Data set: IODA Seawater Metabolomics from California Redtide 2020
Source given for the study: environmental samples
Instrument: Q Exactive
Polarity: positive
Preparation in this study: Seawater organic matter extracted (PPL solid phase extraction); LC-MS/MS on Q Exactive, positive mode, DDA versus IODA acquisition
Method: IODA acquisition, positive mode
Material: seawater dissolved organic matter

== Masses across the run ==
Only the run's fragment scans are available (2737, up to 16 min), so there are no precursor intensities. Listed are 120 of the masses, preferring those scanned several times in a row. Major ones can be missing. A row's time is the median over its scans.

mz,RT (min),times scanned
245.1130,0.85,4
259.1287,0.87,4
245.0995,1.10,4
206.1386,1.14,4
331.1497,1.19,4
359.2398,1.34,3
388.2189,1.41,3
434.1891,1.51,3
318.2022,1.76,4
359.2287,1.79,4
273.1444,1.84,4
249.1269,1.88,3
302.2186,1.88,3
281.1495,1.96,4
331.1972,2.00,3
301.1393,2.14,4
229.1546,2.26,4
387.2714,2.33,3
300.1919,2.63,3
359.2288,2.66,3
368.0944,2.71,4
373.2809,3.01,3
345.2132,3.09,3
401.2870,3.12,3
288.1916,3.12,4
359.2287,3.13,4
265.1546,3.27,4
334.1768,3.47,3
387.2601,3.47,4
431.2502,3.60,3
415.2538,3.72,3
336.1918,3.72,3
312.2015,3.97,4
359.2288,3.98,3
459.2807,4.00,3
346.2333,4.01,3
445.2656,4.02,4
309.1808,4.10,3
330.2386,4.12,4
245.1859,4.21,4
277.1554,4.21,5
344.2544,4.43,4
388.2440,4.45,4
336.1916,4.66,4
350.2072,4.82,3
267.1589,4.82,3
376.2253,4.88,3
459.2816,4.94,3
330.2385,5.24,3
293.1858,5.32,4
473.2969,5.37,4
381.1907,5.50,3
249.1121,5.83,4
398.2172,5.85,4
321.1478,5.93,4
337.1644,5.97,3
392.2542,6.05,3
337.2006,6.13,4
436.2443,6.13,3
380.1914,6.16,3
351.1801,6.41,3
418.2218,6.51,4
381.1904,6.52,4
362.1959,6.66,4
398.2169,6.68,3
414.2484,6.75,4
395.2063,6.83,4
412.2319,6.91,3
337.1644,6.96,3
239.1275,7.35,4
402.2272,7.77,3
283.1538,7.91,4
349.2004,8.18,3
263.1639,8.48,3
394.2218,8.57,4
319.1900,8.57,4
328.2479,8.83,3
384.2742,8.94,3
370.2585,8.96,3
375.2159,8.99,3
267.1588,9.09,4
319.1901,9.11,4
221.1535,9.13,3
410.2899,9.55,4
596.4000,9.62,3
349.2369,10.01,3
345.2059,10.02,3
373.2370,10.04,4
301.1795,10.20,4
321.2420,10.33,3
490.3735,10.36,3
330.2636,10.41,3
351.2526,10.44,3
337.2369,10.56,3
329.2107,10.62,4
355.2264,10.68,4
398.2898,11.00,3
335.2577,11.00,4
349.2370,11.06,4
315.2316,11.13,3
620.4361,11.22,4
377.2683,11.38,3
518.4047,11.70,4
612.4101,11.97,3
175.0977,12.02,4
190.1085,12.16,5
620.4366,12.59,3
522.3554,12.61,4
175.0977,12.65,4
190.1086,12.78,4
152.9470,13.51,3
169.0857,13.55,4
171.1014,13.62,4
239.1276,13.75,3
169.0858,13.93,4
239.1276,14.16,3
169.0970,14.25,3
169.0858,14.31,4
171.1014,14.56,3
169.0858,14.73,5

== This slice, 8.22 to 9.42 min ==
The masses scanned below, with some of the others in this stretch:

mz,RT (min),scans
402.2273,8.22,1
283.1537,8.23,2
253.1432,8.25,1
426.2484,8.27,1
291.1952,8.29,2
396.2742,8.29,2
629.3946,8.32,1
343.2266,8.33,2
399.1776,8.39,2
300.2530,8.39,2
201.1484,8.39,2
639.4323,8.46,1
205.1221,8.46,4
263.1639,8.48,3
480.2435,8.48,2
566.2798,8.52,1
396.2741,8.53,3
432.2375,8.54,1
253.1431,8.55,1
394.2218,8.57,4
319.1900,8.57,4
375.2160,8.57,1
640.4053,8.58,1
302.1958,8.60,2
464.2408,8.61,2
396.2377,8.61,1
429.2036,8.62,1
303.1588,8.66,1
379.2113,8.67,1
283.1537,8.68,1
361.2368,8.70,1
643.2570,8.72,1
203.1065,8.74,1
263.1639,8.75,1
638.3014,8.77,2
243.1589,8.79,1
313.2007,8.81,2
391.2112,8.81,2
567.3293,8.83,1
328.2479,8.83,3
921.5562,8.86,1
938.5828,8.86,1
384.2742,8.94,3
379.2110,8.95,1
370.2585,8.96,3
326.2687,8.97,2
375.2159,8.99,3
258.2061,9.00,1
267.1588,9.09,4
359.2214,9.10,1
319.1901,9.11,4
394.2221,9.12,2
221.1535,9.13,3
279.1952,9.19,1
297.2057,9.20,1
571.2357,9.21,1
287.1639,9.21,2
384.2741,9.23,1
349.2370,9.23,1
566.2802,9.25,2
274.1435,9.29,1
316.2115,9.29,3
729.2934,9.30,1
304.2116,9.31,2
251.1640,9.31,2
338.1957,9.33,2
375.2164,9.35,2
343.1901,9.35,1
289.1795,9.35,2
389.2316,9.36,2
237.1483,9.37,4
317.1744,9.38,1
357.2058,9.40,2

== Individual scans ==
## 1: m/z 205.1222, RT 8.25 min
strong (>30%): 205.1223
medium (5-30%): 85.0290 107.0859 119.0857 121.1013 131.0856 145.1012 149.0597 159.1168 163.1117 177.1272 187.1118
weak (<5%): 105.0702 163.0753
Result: Ion formula C13H17O2+; adduct and structure open. Confidence 1.00.
Peaks:
- 205.1223 C13H17O2+ (precursor)
- 187.1118 C13H15O+ (H2O lost)
- 177.1272 C12H17O+ (CO lost)
- 163.1117 C11H15O+ (C2H2O lost)
- 163.0753 C10H11O2+ (C3H6 lost)
- 159.1168 C12H15+ (CH2O2 lost)
- 149.0597 C9H9O2+ (C4H8 lost)
- 119.0857 C9H11+ (C4H6O2 lost)
- 107.0859 C8H11+ (C5H6O2 lost)
- 105.0702 C8H9+
- 85.0290 C4H5O2+

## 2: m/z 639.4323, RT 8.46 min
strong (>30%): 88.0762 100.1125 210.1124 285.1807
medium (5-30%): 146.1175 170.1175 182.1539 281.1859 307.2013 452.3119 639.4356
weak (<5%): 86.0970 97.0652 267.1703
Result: Ion C33H59N4O8+, likely [M+H]+ of C33H58N4O8; structure open. Confidence 0.91. Class: Peptidomimetics.
Peaks:
- 639.4356 C33H59N4O8+ (precursor)
- 452.3119 C24H42N3O5+
- 307.2013 C17H27N2O3+
- 285.1807 C14H25N2O4+
- 281.1859 C15H25N2O3+
- 267.1703 C14H23N2O3+
- 210.1124 C11H16NO3+
- 182.1539 C11H20NO+
- 170.1175 C9H16NO2+
- 146.1175 C7H16NO2+
- 100.1125 C6H14N+
- 97.0652 C6H9O+
- 88.0762 C4H10NO+
- 86.0970 C5H12N+

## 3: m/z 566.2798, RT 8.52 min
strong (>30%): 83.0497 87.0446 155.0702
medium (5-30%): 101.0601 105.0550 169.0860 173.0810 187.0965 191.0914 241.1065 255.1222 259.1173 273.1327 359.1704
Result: Ion C25H44NO13+, likely [M+NH4]+ of C25H40O13; structure open. Confidence 0.99. Class: Carboxylic acids and derivatives.
Peaks:
- 359.1704 C17H27O8+
- 273.1327 C13H21O6+
- 259.1173 C12H19O6+
- 255.1222 C13H19O5+
- 241.1065 C12H17O5+
- 191.0914 C8H15O5+
- 187.0965 C9H15O4+
- 173.0810 C8H13O4+
- 169.0860 C9H13O3+
- 155.0702 C8H11O3+
- 105.0550 C4H9O3+
- 101.0601 C5H9O2+
- 87.0446 C4H7O2+
- 83.0497 C5H7O+

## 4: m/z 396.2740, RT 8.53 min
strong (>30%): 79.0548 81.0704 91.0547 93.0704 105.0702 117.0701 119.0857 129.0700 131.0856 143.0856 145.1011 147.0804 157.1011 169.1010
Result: Ion formula C22H38NO5+; adduct and structure open. Confidence 1.00.
Peaks:
- 169.1010 C13H13+
- 157.1011 C12H13+
- 147.0804 C10H11O+
- 143.0856 C11H11+
- 129.0700 C10H9+
- 119.0857 C9H11+
- 117.0701 C9H9+
- 105.0702 C8H9+
- 93.0704 C7H9+
- 91.0547 C7H7+
- 81.0704 C6H9+
- 79.0548 C6H7+

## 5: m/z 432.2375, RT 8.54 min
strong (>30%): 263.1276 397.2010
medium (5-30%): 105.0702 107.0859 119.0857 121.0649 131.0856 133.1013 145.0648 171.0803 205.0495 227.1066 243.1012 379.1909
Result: Ion C24H34NO6+, likely [M+NH4]+ of C24H30O6; structure open. Confidence 0.93.
Peaks:
- 397.2010 C24H29O5+ (H2O + NH3 lost)
- 379.1909 C24H27O4+ (2 H2O + NH3 lost)
- 263.1276 C15H19O4+
- 243.1012 C15H15O3+
- 227.1066 C15H15O2+
- 205.0495 C11H9O4+
- 171.0803 C12H11O+
- 145.0648 C10H9O+
- 121.0649 C8H9O+
- 119.0857 C9H11+
- 107.0859 C8H11+
- 105.0702 C8H9+

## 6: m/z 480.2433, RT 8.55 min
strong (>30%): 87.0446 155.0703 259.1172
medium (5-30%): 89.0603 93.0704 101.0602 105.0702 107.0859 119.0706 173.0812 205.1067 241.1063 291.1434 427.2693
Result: Ion C21H38NO11+, likely [M+NH4]+ of C21H34O11; structure open. Confidence 0.93.
Peaks:
- 291.1434 C13H23O7+
- 259.1172 C12H19O6+
- 241.1063 C12H17O5+
- 205.1067 C9H17O5+
- 173.0812 C8H13O4+
- 155.0703 C8H11O3+
- 119.0706 C5H11O3+
- 107.0859 C8H11+
- 105.0702 C8H9+
- 101.0602 C5H9O2+
- 93.0704 C7H9+
- 89.0603 C4H9O2+
- 87.0446 C4H7O2+

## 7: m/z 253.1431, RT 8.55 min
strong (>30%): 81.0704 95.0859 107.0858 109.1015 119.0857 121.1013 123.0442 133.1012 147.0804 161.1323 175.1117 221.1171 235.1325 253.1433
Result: Ion formula C14H21O4+; adduct and structure open. Confidence 1.00.
Peaks:
- 253.1433 C14H21O4+ (precursor)
- 235.1325 C14H19O3+ (H2O lost)
- 221.1171 C13H17O3+ (CH4O lost)
- 175.1117 C12H15O+ (C2H6O3 lost)
- 161.1323 C12H17+ (C2H4O4 lost)
- 147.0804 C10H11O+
- 123.0442 C7H7O2+
- 119.0857 C9H11+
- 109.1015 C8H13+
- 107.0858 C8H11+
- 95.0859 C7H11+
- 81.0704 C6H9+

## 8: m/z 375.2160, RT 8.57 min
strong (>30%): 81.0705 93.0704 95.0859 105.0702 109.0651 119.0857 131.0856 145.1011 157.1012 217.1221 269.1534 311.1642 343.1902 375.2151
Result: Ion formula C22H31O5+; adduct and structure open. Confidence 1.00.
Peaks:
- 375.2151 C22H31O5+ (precursor)
- 343.1902 C21H27O4+ (CH4O lost)
- 311.1642 C20H23O3+
- 269.1534 C18H21O2+
- 217.1221 C14H17O2+
- 157.1012 C12H13+
- 119.0857 C9H11+
- 109.0651 C7H9O+
- 105.0702 C8H9+
- 95.0859 C7H11+
- 93.0704 C7H9+
- 81.0705 C6H9+

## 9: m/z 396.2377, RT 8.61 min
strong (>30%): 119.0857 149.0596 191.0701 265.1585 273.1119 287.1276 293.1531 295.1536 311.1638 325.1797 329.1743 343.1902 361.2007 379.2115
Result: Ion C21H34NO6+, likely [M+NH4]+ of C21H30O6; structure open. Confidence 0.98.
Peaks:
- 379.2115 C21H31O6+ (NH3 lost)
- 361.2007 C21H29O5+ (H2O + NH3 lost)
- 343.1902 C21H27O4+ (2 H2O + NH3 lost)
- 329.1743 C20H25O4+
- 325.1797 C21H25O3+
- 311.1638 C20H23O3+
- 295.1536 C16H23O5+
- 293.1531 C20H21O2+
- 265.1585 C19H21O+
- 191.0701 C11H11O3+
- 149.0596 C9H9O2+
- 119.0857 C9H11+

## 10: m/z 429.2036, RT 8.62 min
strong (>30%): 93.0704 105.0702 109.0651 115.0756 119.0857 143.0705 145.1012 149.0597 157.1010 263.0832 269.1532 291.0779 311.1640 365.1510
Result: Likely calcium adduct ion: CaC16H38N2O6Cl+. Confidence 0.53.

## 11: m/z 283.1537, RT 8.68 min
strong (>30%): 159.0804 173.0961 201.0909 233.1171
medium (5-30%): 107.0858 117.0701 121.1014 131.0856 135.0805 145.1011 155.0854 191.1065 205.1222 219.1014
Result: Ion C15H23O5+, likely [M+H]+ of C15H22O5; structure open. Confidence 0.89.
Peaks:
- 233.1171 C14H17O3+
- 219.1014 C13H15O3+
- 205.1222 C13H17O2+ (C2H6O3 lost)
- 201.0909 C13H13O2+
- 191.1065 C12H15O2+ (C3H8O3 lost)
- 173.0961 C12H13O+
- 155.0854 C12H11+
- 117.0701 C9H9+
- 107.0858 C8H11+

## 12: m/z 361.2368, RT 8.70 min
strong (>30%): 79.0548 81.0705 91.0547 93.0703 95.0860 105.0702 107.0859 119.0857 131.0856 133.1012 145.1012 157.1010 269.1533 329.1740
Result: Ion C22H33O4+, likely [M+H]+ of C22H32O4; structure open. Confidence 0.73.
Peaks:
- 157.1010 C12H13+
- 119.0857 C9H11+
- 107.0859 C8H11+
- 105.0702 C8H9+
- 95.0860 C7H11+
- 93.0703 C7H9+
- 91.0547 C7H7+
- 81.0705 C6H9+
- 79.0548 C6H7+

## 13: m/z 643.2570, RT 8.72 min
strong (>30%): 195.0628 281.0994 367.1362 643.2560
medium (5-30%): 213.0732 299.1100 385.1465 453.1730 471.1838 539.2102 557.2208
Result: [M+Na]+ of C28H44O15, probably CC(O)CC(=O)OC(C)CC(=O)OC(C)CC(=O)OC(C)CC(=O)OC(C)CC(=O)OC(C)CC(=O)OC(C)CC(=O)O. Confidence 0.79. Class: Carboxylic acids and derivatives.
Peaks:
- 643.2560 C28H44NaO15+ (precursor)
- 557.2208 C24H38NaO13+ (C4H6O2 lost)
- 539.2102 C24H36NaO12+
- 471.1838 C20H32NaO11+
- 453.1730 C20H30NaO10+
- 385.1465 C16H26NaO9+
- 367.1362 C16H24NaO8+
- 299.1100 C12H20NaO7+
- 281.0994 C12H18NaO6+
- 213.0732 C8H14NaO5+
- 195.0628 C8H12NaO4+
Candidates for C28H44O15 [M+Na]+, with the chance of each:
- 0.79 CC(O)CC(=O)OC(C)CC(=O)OC(C)CC(=O)OC(C)CC(=O)OC(C)CC(=O)OC(C)CC(=O)OC(C)CC(=O)O
- 0.21 other

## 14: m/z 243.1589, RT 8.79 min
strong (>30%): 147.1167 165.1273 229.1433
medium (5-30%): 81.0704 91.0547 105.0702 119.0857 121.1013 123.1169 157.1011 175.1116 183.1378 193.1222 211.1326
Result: Tentatively the lipid FA 12:2;O2 methyl ester (C13H22O4, [M+H]+). Confidence 0.55.
Peaks:
- 229.1433 C12H21O4+ (CH2 lost)
- 211.1326 C12H19O3+ (CH4O lost)
- 193.1222 C12H17O2+
- 183.1378 C11H19O2+ (C2H4O2 lost)
- 175.1116 C12H15O+
- 165.1273 C11H17O+ (C2H6O3 lost)
- 157.1011 C12H13+
- 147.1167 C11H15+
- 123.1169 C9H15+
- 119.0857 C9H11+
- 105.0702 C8H9+
- 91.0547 C7H7+
- 81.0704 C6H9+

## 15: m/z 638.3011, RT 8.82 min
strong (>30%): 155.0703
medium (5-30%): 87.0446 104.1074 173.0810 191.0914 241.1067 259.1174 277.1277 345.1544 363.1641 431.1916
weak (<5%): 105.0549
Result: Appears at about the same time as scan 13, and together they fit one molecule, C28H44O15, as [M+Na]+ there and [M+NH4]+ here. [M+NH4]+ of C28H44O15, probably CC(O)CC(=O)OC(C)CC(=O)OC(C)CC(=O)OC(C)CC(=O)OC(C)CC(=O)OC(C)CC(=O)OC(C)CC(=O)O. Confidence 0.73. Class: Carboxylic acids and derivatives.
Peaks:
- 431.1916 C20H31O10+
- 363.1641 C16H27O9+
- 345.1544 C16H25O8+
- 277.1277 C12H21O7+
- 259.1174 C12H19O6+
- 241.1067 C12H17O5+
- 191.0914 C8H15O5+
- 173.0810 C8H13O4+
- 155.0703 C8H11O3+
- 105.0549 C4H9O3+
- 87.0446 C4H7O2+
Candidates for C28H44O15 [M+NH4]+, with the chance of each:
- 0.73 CC(O)CC(=O)OC(C)CC(=O)OC(C)CC(=O)OC(C)CC(=O)OC(C)CC(=O)OC(C)CC(=O)OC(C)CC(=O)O
- 0.27 other

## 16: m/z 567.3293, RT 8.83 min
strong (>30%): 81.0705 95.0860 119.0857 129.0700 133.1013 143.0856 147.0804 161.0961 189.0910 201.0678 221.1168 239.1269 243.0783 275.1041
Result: Low-mass fragments fit 143.0856 C11H11+, 129.0700 C10H9+, 119.0857 C9H11+, 95.0860 C7H11+, 81.0705 C6H9+. Candidate ion formulas, none certain: C32H48NaO7+, score 0.12.

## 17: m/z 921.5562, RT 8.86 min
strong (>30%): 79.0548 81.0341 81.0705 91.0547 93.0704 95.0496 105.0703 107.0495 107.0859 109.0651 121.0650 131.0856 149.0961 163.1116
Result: Ion formula probably C50H81O15+. Confidence 0.55.
Peaks:
- 163.1116 C11H15O+
- 149.0961 C10H13O+
- 121.0650 C8H9O+
- 109.0651 C7H9O+
- 107.0859 C8H11+
- 107.0495 C7H7O+
- 105.0703 C8H9+
- 95.0496 C6H7O+
- 93.0704 C7H9+
- 91.0547 C7H7+
- 81.0705 C6H9+
- 81.0341 C5H5O+
- 79.0548 C6H7+

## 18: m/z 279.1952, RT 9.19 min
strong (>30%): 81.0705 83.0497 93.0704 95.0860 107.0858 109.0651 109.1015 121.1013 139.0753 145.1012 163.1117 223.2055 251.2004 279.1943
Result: Ion formula C17H27O3+; adduct and structure open. Confidence 0.99.
Peaks:
- 279.1943 C17H27O3+ (precursor)
- 251.2004 C16H27O2+ (CO lost)
- 223.2055 C15H27O+ (C2O2 lost)
- 163.1117 C11H15O+
- 139.0753 C8H11O2+
- 109.1015 C8H13+
- 109.0651 C7H9O+
- 107.0858 C8H11+
- 95.0860 C7H11+
- 93.0704 C7H9+
- 83.0497 C5H7O+
- 81.0705 C6H9+

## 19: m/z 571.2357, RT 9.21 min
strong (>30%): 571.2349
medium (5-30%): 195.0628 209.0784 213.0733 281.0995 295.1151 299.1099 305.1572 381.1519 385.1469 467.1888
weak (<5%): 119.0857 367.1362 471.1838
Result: Ion C25H40NaO13+, likely [M+Na]+ of C25H40O13; structure open. Confidence 0.99. Class: Carboxylic acids and derivatives.
Peaks:
- 571.2349 C25H40NaO13+ (precursor)
- 471.1838 C20H32NaO11+
- 467.1888 C21H32NaO10+
- 385.1469 C16H26NaO9+
- 381.1519 C17H26NaO8+
- 367.1362 C16H24NaO8+
- 305.1572 C12H26NaO7+
- 299.1099 C12H20NaO7+
- 295.1151 C13H20NaO6+
- 281.0995 C12H18NaO6+
- 213.0733 C8H14NaO5+
- 209.0784 C9H14NaO4+
- 195.0628 C8H12NaO4+
- 119.0857 C9H11+
Candidates for C25H40O13 [M+Na]+, with the chance of each:
- 0.07 CCC(O)C(=O)OC(CC)C(=O)OC(CC)C(=O)OC(CC)C(=O)OC(CC)C(=O)OC(CC)C(=O)OC
- 0.06 COC(=O)CC(C)OC(=O)CC(C)OC(=O)CC(C)OC(=O)CC(C)OC(=O)CC(C)OC(=O)CC(C)O (in silico)
- 0.87 other

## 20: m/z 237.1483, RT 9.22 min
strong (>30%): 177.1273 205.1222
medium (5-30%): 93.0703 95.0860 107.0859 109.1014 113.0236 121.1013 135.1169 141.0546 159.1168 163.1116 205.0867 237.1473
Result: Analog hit: Methyl jasmonate | CCC=CCC1C(=O)CCC1CC(=O)OC | [M+H]+ | delta +12.0000 | +C. Ion C14H21O3+, neutral C14H20O3. The link is tentative.
Peaks:
- 237.1473 C14H21O3+ (precursor)
- 205.1222 C13H17O2+ (CH4O lost)
- 177.1273 C12H17O+ (C2H4O2 lost)
- 163.1116 C11H15O+ (C3H6O2 lost)
- 159.1168 C12H15+ (C2H6O3 lost)
- 135.1169 C10H15+
- 109.1014 C8H13+
- 107.0859 C8H11+
- 95.0860 C7H11+
- 93.0703 C7H9+

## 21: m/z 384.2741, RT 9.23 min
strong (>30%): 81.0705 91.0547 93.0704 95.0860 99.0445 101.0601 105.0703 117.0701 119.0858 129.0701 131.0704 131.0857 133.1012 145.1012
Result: Ion formula C21H38NO5+; adduct and structure open. Confidence 0.99.
Peaks:
- 131.0704 C6H11O3+
- 129.0701 C10H9+
- 119.0858 C9H11+
- 117.0701 C9H9+
- 105.0703 C8H9+
- 101.0601 C5H9O2+
- 99.0445 C5H7O2+
- 95.0860 C7H11+
- 93.0704 C7H9+
- 91.0547 C7H7+
- 81.0705 C6H9+

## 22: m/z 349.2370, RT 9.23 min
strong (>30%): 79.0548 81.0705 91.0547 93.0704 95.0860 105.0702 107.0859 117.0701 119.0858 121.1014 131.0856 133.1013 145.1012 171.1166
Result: Ion C21H33O4+, likely [M+H]+ of C21H32O4; structure open. Confidence 0.84.
Peaks:
- 171.1166 C13H15+
- 119.0858 C9H11+
- 117.0701 C9H9+
- 107.0859 C8H11+
- 105.0702 C8H9+
- 95.0860 C7H11+
- 93.0704 C7H9+
- 91.0547 C7H7+
- 81.0705 C6H9+
- 79.0548 C6H7+

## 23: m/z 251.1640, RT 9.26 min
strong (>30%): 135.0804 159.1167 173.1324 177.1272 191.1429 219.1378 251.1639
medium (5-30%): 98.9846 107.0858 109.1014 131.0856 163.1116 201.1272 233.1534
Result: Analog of Methyl jasmonate (CCC=CCC1C(=O)CCC1CC(=O)OC); mass difference +26.0157, +C2H2. So [M+H]+ of C15H22O3. Most simply C2H2 more (two carbons and a double bond), position undetermined. The formula is firmer than the structure.
Peaks:
- 251.1639 C15H23O3+ (precursor)
- 233.1534 C15H21O2+ (H2O lost)
- 219.1378 C14H19O2+ (CH4O lost)
- 201.1272 C14H17O+
- 191.1429 C13H19O+ (C2H4O2 lost)
- 177.1272 C12H17O+ (C3H6O2 lost)
- 173.1324 C13H17+ (C2H6O3 lost)
- 159.1167 C12H15+ (C3H8O3 lost)
- 109.1014 C8H13+
- 107.0858 C8H11+

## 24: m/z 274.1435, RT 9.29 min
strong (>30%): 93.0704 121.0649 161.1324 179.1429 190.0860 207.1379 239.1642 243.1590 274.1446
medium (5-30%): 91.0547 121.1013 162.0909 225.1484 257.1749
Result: Ion formula C16H20NO3+; adduct and structure open. Confidence 0.99.
Peaks:
- 274.1446 C16H20NO3+ (precursor)
- 207.1379 C13H19O2+ (C3HNO lost)
- 190.0860 C11H12NO2+ (C5H8O lost)
- 162.0909 C10H12NO+
- 161.1324 C12H17+
- 121.0649 C8H9O+
- 93.0704 C7H9+
- 91.0547 C7H7+

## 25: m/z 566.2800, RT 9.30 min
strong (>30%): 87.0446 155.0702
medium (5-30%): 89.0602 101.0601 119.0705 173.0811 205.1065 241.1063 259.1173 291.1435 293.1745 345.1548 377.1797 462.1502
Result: Appears at about the same time as scan 19, and together they fit one molecule, C25H40O13, as [M+Na]+ there and [M+NH4]+ here. That would make the ion C25H44NO13+.
Peaks:
- 377.1797 C17H29O9+
- 345.1548 C16H25O8+
- 293.1745 C17H25O4+
- 291.1435 C13H23O7+
- 259.1173 C12H19O6+
- 241.1063 C12H17O5+
- 205.1065 C9H17O5+
- 173.0811 C8H13O4+
- 155.0702 C8H11O3+
- 119.0705 C5H11O3+
- 101.0601 C5H9O2+
- 89.0602 C4H9O2+
- 87.0446 C4H7O2+
Candidates for C25H40O13 [M+NH4]+, with the chance of each:
- 0.16 COC(=O)CC(C)OC(=O)CC(C)OC(=O)CC(C)OC(=O)CC(C)OC(=O)CC(C)OC(=O)CC(C)O (in silico)
- 0.84 other

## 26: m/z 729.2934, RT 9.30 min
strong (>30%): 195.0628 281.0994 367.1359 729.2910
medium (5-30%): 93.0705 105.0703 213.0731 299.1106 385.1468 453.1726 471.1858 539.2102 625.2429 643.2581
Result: Ion C32H50NaO17+, likely [M+Na]+ of C32H50O17; structure open. Confidence 0.99. Class: Carboxylic acids and derivatives.
Peaks:
- 729.2910 C32H50NaO17+ (precursor)
- 539.2102 C24H36NaO12+
- 471.1858 C22H31O11+
- 453.1726 C20H30NaO10+
- 385.1468 C16H26NaO9+
- 367.1359 C16H24NaO8+
- 299.1106 C12H20NaO7+
- 281.0994 C12H18NaO6+
- 213.0731 C8H14NaO5+
- 195.0628 C8H12NaO4+
- 105.0703 C8H9+
- 93.0705 C7H9+
Candidates for C32H50O17 [M+Na]+, with the chance of each:
- 0.21 CC(O)CC(=O)OC(C)CC(=O)OC(C)CC(=O)OC(C)CC(=O)OC(C)CC(=O)OC(C)CC(=O)OC(C)CC(=O)OC(C)CC(=O)O (in silico)
- 0.07 CCC(O)C(=O)OC(CC)C(=O)OC(CC)C(=O)OC(CC)C(=O)OC(CC)C(=O)OC(CC)C(=O)OC(CC)C(=O)OC(CC)C(=O)O
- 0.72 other

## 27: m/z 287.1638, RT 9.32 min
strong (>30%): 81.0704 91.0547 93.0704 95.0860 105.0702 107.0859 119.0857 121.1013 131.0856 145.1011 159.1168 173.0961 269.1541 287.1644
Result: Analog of 11-Ketotestosterone (CC12CCC(=O)C=C1CCC1C2C(=O)CC2(C)C(O)CCC12); mass difference -16.0313, -CH4. That gives C18H22O3 ([M+H]+). The scaffold is a hypothesis.
Peaks:
- 287.1644 C18H23O3+ (precursor)
- 173.0961 C12H13O+
- 159.1168 C12H15+
- 119.0857 C9H11+
- 107.0859 C8H11+
- 105.0702 C8H9+
- 95.0860 C7H11+
- 93.0704 C7H9+
- 91.0547 C7H7+
- 81.0704 C6H9+

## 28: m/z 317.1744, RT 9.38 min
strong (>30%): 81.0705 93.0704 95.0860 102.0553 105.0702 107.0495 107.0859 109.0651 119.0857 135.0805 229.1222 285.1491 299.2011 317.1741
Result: Ion formula C19H25O4+; adduct and structure open. Confidence 1.00.
Peaks:
- 317.1741 C19H25O4+ (precursor)
- 285.1491 C18H21O3+ (CH4O lost)
- 229.1222 C15H17O2+ (C4H8O2 lost)
- 119.0857 C9H11+
- 109.0651 C7H9O+
- 107.0859 C8H11+
- 107.0495 C7H7O+
- 105.0702 C8H9+
- 95.0860 C7H11+
- 93.0704 C7H9+
- 81.0705 C6H9+

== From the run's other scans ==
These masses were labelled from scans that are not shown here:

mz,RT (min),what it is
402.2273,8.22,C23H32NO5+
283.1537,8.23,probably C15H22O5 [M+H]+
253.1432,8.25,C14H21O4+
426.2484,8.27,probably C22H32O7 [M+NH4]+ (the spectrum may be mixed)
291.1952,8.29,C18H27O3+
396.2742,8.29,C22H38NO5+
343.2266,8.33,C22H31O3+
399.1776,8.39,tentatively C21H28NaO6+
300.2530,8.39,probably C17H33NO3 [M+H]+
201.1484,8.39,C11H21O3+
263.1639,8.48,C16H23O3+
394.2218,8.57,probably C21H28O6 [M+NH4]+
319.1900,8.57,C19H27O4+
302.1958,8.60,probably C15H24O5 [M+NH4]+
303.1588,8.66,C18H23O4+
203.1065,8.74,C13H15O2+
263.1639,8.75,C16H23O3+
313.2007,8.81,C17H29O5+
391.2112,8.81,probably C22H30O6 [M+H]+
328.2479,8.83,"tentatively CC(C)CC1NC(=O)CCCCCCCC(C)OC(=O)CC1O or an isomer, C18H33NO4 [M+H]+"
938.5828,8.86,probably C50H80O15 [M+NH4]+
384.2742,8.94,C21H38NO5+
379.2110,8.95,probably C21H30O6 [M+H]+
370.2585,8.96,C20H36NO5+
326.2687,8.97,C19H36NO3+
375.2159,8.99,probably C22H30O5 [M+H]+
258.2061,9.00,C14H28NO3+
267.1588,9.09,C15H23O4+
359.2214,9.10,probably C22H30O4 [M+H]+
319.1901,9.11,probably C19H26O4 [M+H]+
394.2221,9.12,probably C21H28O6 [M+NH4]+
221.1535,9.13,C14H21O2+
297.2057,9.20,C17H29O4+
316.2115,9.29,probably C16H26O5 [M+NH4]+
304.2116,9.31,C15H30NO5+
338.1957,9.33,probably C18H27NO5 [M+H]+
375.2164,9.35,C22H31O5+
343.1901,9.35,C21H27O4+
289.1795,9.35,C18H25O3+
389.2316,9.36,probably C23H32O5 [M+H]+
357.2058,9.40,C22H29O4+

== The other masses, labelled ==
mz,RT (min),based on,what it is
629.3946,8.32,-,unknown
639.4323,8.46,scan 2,probably C33H58N4O8 [M+H]+
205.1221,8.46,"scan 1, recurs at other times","C13H17O2+ (perhaps background, or a peak's tail)"
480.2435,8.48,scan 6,probably C21H34O11 [M+NH4]+
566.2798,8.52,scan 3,probably C25H40O13 [M+NH4]+
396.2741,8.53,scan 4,C22H38NO5+
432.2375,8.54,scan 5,probably C24H30O6 [M+NH4]+
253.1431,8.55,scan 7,C14H21O4+
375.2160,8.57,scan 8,C22H31O5+
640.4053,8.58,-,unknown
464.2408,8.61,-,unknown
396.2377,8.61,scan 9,probably C21H30O6 [M+NH4]+
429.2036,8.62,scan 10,probably a calcium adduct ion
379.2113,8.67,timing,probably [M+H]+ of the molecule that gives 396.2377 (C21H30O6)
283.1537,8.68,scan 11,probably C15H22O5 [M+H]+
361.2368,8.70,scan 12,probably C22H32O4 [M+H]+
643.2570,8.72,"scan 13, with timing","probably [M+Na]+ of the molecule that gives 638.3014 (C28H44O15), usually a lab contaminant"
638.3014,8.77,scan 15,"likely CC(O)CC(=O)OC(C)CC(=O)OC(C)CC(=O)OC(C)CC(=O)OC(C)CC(=O)OC(C)CC(=O)OC(C)CC(=O)O, C28H44O15 [M+NH4]+, usually a lab contaminant"
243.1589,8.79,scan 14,"tentatively FA 12:2;O2 methyl ester, C13H22O4 [M+H]+"
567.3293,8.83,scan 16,unknown
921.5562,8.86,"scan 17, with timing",probably [M+H]+ of the molecule that gives 938.5828 (C50H80O15)
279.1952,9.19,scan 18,C17H27O3+
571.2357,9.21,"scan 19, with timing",probably [M+Na]+ of the molecule that gives 566.2802 (C25H40O13)
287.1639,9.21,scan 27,probably C18H22O3 [M+H]+
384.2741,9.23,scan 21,C21H38NO5+
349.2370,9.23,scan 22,probably C21H32O4 [M+H]+
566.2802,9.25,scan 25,probably C25H40O13 [M+NH4]+
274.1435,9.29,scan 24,C16H20NO3+
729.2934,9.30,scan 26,probably C32H50O17 [M+Na]+
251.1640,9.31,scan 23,probably C15H22O3 [M+H]+
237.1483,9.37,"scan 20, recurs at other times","probably C14H20O3 [M+H]+ (perhaps background, or a peak's tail)"
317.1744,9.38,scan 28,C19H25O4+

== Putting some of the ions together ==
- At 8.61 min, 2 masses probably come from one molecule, C21H30O6: 396.2377 [M+NH4]+ and 379.2113 [M+H]+.
- At 8.77 min, 2 masses probably come from one molecule, likely CC(O)CC(=O)OC(C)CC(=O)OC(C)CC(=O)OC(C)CC(=O)OC(C)CC(=O)OC(C)CC(=O)OC(C)CC(=O)O (C28H44O15), usually a lab contaminant: 638.3014 [M+NH4]+ and 643.2570 [M+Na]+.
- At 8.86 min, 2 masses probably come from one molecule, C50H80O15: 938.5828 [M+NH4]+ and 921.5562 [M+H]+.
- At 9.25 min, 2 masses probably come from one molecule, C25H40O13: 566.2802 [M+NH4]+ and 571.2357 [M+Na]+.